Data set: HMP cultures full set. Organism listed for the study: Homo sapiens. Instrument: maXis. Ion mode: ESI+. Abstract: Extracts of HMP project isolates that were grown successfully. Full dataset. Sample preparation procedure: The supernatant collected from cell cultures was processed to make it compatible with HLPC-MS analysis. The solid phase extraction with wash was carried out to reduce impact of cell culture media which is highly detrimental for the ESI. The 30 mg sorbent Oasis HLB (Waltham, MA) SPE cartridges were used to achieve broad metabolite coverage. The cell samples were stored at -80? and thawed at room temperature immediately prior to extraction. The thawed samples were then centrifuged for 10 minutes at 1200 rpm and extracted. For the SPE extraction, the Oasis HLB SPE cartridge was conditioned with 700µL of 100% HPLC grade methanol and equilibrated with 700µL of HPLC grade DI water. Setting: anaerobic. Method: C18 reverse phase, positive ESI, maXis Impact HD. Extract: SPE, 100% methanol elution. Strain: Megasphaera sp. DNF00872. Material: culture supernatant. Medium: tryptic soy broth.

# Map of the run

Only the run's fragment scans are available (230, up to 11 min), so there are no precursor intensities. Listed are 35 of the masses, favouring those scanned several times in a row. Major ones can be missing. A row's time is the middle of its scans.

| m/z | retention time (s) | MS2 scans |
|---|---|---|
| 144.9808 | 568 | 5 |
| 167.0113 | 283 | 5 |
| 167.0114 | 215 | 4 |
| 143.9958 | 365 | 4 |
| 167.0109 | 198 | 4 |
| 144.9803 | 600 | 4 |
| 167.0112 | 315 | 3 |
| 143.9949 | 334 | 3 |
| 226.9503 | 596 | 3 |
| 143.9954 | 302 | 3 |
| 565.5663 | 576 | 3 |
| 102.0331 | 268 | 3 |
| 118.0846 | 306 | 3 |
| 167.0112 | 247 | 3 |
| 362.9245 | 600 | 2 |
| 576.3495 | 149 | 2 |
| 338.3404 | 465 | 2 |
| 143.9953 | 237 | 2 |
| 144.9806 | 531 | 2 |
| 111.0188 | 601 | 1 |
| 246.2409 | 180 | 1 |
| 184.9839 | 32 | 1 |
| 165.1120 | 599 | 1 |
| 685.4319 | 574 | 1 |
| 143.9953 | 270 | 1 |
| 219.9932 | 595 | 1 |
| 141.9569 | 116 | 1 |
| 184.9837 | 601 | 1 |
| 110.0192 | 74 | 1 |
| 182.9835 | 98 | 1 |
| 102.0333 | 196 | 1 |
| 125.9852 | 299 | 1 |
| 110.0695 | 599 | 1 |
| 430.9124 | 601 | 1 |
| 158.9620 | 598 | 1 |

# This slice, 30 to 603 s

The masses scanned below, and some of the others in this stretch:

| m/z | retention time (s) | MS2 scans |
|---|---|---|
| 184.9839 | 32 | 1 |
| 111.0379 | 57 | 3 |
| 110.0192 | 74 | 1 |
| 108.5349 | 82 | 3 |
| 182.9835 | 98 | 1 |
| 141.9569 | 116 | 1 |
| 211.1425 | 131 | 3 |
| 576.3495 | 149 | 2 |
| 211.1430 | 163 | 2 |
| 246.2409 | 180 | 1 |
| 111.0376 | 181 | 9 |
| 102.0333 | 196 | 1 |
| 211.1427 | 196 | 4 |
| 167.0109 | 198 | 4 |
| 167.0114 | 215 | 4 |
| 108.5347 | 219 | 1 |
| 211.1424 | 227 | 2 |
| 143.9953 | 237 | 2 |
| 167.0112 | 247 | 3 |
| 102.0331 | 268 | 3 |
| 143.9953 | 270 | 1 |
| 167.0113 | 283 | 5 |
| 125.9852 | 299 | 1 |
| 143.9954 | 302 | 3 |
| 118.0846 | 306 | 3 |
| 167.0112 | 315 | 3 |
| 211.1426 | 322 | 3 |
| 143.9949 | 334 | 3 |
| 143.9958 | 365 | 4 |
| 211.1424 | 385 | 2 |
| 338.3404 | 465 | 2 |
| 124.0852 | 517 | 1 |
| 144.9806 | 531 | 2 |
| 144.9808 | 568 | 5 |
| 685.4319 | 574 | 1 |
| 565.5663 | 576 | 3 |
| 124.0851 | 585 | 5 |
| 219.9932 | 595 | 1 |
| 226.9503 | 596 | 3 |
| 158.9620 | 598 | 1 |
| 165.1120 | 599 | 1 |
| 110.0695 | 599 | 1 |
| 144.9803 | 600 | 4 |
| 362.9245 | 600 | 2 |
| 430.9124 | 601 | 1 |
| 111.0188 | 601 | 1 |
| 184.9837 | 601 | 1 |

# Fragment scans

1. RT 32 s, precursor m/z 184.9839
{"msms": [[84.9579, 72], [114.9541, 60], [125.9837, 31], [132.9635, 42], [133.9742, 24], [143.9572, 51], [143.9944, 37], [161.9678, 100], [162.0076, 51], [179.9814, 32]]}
Likely inorganic or metal-containing ion. (p = 0.80)

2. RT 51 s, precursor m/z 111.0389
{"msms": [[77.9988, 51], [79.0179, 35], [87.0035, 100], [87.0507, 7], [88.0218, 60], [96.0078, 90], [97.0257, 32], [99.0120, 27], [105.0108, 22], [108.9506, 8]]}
Unknown.

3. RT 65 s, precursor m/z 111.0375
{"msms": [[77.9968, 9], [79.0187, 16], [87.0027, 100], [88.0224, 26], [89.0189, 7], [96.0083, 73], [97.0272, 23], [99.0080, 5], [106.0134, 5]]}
Not annotated.

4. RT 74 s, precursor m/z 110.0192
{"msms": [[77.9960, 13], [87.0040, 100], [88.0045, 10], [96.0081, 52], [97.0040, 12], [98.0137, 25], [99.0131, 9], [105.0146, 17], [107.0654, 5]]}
Likely inorganic or metal-containing ion. (p = 0.81)

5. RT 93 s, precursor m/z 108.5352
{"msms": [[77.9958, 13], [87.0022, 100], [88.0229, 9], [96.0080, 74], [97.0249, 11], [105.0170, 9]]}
No confident match or formula.

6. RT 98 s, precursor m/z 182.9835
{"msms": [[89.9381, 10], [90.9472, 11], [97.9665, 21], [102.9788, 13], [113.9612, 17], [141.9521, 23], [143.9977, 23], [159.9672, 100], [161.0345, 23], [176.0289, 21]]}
Likely inorganic or metal-containing ion. This scan alone may not settle the call. (p = 0.71)

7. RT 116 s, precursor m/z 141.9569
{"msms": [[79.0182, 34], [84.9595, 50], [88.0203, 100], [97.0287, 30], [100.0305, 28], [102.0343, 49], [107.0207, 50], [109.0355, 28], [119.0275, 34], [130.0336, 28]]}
No confident match or formula.

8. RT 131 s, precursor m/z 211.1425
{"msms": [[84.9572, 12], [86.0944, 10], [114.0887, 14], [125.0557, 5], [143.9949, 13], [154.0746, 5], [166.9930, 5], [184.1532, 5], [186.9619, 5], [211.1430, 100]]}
Composition C11H19N2O2+; not identified further. This scan alone may not settle the call.

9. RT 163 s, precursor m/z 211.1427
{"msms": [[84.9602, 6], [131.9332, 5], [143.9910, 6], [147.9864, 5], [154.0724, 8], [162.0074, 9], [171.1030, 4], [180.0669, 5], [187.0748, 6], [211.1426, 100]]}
Composition C11H19N2O2+; not identified further. This scan alone may not settle the call.

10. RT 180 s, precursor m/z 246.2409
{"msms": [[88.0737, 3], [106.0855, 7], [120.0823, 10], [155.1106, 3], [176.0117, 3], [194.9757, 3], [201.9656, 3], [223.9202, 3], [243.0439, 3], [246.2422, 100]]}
Tentative composition C14H32NO2+. This scan alone may not settle the call.

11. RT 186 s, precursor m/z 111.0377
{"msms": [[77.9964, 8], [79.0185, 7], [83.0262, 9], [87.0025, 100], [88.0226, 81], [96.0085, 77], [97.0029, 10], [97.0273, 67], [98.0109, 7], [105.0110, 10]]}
No confident match or formula.

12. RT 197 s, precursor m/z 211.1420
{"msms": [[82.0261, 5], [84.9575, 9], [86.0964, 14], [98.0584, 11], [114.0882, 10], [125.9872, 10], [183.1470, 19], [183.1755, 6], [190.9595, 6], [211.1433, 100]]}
Mass differences fit CO to 183.1470.

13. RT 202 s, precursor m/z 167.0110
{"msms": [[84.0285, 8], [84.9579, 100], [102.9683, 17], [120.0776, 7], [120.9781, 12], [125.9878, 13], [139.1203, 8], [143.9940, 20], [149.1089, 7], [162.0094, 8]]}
Likely inorganic or metal-containing ion. (p = 0.80)

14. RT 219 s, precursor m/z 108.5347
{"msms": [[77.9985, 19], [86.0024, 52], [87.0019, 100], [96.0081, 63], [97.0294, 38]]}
Unassigned.

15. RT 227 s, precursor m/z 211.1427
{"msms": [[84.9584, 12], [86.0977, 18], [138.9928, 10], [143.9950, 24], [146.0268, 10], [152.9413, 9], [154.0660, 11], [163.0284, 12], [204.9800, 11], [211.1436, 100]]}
Composition C11H19N2O2+; not identified further. This scan alone may not settle the call.

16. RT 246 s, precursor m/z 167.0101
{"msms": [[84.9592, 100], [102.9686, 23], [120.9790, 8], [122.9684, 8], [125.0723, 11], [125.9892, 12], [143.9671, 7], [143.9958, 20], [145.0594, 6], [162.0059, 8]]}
Probably not a sample metabolite as such: calcium adduct ion, CaC3H8N2O2Na+. (p = 0.86)

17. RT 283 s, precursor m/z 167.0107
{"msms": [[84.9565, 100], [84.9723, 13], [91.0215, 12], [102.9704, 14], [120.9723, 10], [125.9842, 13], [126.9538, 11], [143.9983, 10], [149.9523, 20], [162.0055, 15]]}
Probably not a sample metabolite as such: calcium adduct ion, CaC3H8N2O2Na+. This scan alone may not settle the call. (p = 0.75)

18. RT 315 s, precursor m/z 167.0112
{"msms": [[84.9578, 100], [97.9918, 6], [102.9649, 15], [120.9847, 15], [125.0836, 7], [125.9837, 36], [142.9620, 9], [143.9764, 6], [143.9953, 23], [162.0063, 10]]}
Likely inorganic or metal-containing ion. (p = 0.80)

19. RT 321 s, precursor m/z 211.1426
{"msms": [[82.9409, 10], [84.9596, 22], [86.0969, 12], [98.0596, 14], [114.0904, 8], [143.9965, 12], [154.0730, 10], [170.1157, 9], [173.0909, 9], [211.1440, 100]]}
Composition C11H19N2O2+; not identified further. This scan alone may not settle the call.

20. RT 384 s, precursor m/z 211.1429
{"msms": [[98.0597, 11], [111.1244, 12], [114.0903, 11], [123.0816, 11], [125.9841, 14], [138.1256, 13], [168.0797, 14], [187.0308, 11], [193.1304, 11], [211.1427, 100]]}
Composition C11H19N2O2+; not identified further. This scan alone may not settle the call.

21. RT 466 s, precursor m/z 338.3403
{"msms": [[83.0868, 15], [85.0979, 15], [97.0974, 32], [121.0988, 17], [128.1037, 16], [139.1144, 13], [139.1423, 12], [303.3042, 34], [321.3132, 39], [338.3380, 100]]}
Probably FA 22:1 amide, C22H43NO, as [M+H]+.

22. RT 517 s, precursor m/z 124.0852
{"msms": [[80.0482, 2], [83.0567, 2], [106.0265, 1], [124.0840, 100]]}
Tentative composition C4H11N3Na+. This scan alone may not settle the call.

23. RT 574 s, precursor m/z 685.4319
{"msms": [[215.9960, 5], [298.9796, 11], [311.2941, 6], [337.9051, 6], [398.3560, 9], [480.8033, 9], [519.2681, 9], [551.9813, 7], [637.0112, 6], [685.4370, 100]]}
Tentative composition C42H63NaO4P+. This scan alone may not settle the call.

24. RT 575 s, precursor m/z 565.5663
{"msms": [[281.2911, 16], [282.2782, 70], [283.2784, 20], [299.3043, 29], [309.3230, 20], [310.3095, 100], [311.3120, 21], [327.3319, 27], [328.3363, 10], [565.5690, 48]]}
[M+H]+ of C36H72N2O2; probably N-[2-(hexadecanoylamino)ethyl]octadecanamide, CCCCCCCCCCCCCCCCCC(=O)NCCNC(=O)CCCCCCCCCCCCCCC or a near isomer. This scan alone may not settle the call. (p = 0.74).
Peak formulas, by exact mass: 565.5690: precursor | 310.3095: C20H40NO+ | 299.3043: C18H39N2O+ | 282.2782: C18H36NO+

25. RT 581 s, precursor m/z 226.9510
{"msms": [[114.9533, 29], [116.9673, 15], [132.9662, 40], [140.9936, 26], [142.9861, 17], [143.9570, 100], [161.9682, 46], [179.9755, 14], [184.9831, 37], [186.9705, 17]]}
Tentative composition C5H7O4S3+. This scan alone may not settle the call. Much of the strong signal is not assigned to this ion.

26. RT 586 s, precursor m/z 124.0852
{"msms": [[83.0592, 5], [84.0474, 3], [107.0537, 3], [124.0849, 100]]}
Tentative composition C4H11N3Na+. This scan alone may not settle the call.

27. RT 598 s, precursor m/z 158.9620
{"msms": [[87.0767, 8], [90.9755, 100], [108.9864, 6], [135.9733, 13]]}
Likely salt cluster ion. (p = 0.80)

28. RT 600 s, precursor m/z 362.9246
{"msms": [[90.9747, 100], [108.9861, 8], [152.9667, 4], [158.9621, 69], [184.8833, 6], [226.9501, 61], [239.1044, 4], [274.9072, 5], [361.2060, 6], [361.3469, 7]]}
Likely salt cluster ion. (p = 0.80)

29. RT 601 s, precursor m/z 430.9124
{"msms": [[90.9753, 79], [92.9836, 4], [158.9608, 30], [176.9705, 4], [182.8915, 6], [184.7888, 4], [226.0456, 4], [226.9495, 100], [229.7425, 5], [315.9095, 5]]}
Likely salt cluster ion. (p = 0.80)

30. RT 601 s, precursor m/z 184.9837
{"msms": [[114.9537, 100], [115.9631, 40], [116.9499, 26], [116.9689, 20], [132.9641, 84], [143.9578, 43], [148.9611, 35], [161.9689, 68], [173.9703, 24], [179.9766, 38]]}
Likely inorganic or metal-containing ion. (p = 0.80)

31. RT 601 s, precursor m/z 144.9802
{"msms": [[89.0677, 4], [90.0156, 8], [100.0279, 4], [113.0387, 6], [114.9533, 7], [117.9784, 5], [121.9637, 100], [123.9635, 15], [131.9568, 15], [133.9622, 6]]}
Likely inorganic or metal-containing ion. (p = 0.80)

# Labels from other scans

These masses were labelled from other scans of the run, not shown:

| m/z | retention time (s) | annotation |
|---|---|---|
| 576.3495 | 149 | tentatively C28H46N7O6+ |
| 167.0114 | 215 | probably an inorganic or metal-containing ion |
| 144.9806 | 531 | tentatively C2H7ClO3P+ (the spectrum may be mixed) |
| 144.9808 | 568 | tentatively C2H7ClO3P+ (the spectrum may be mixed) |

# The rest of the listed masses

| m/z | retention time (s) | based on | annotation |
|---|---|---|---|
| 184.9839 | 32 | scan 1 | probably an inorganic or metal-containing ion |
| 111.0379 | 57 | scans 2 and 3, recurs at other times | unknown (perhaps background, or a peak's tail) |
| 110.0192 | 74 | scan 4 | probably an inorganic or metal-containing ion |
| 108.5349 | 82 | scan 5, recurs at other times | unknown (perhaps background, or a peak's tail) |
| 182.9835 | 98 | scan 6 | probably an inorganic or metal-containing ion |
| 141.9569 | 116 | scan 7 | unknown |
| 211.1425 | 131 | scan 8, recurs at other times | probably C11H19N2O2+ (perhaps background, or a peak's tail) |
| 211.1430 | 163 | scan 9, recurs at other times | probably C11H19N2O2+ (perhaps background, or a peak's tail) |
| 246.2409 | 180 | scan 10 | tentatively C14H32NO2+ |
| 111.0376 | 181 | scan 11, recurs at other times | unknown (perhaps background, or a peak's tail) |
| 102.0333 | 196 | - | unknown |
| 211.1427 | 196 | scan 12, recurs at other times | unknown (perhaps background, or a peak's tail) |
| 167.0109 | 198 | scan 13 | probably an inorganic or metal-containing ion |
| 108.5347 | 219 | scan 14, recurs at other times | unknown (perhaps background, or a peak's tail) |
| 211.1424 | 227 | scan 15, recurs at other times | probably C11H19N2O2+ (perhaps background, or a peak's tail) |
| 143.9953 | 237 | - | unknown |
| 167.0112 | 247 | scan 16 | probably a calcium adduct ion |
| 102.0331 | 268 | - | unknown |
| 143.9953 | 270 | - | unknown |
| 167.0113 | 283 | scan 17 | probably a calcium adduct ion |
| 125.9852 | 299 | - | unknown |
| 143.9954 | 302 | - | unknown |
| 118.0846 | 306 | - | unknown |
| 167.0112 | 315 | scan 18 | probably an inorganic or metal-containing ion |
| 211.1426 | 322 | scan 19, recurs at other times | probably C11H19N2O2+ (perhaps background, or a peak's tail) |
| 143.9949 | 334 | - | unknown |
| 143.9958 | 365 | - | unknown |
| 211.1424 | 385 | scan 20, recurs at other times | probably C11H19N2O2+ (perhaps background, or a peak's tail) |
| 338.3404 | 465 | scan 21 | likely FA 22:1 amide, C22H43NO [M+H]+, usually a lab contaminant |
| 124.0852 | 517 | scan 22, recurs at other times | tentatively C4H11N3Na+ (perhaps background, or a peak's tail) |
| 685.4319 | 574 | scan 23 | tentatively C42H63NaO4P+ |
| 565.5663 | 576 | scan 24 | likely N-[2-(hexadecanoylamino)ethyl]octadecanamide or an isomer, C36H72N2O2 [M+H]+, usually a lab contaminant |
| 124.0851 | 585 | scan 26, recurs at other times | tentatively C4H11N3Na+ (perhaps background, or a peak's tail) |
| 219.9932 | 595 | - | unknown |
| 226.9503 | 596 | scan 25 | tentatively C5H7O4S3+ (the spectrum may be mixed) |
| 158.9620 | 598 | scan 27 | probably a salt cluster ion |
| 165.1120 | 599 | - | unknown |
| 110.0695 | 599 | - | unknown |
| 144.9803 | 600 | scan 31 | probably an inorganic or metal-containing ion |
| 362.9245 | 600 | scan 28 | probably a salt cluster ion |
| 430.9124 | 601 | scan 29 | probably a salt cluster ion |
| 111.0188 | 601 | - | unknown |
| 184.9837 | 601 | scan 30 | probably an inorganic or metal-containing ion |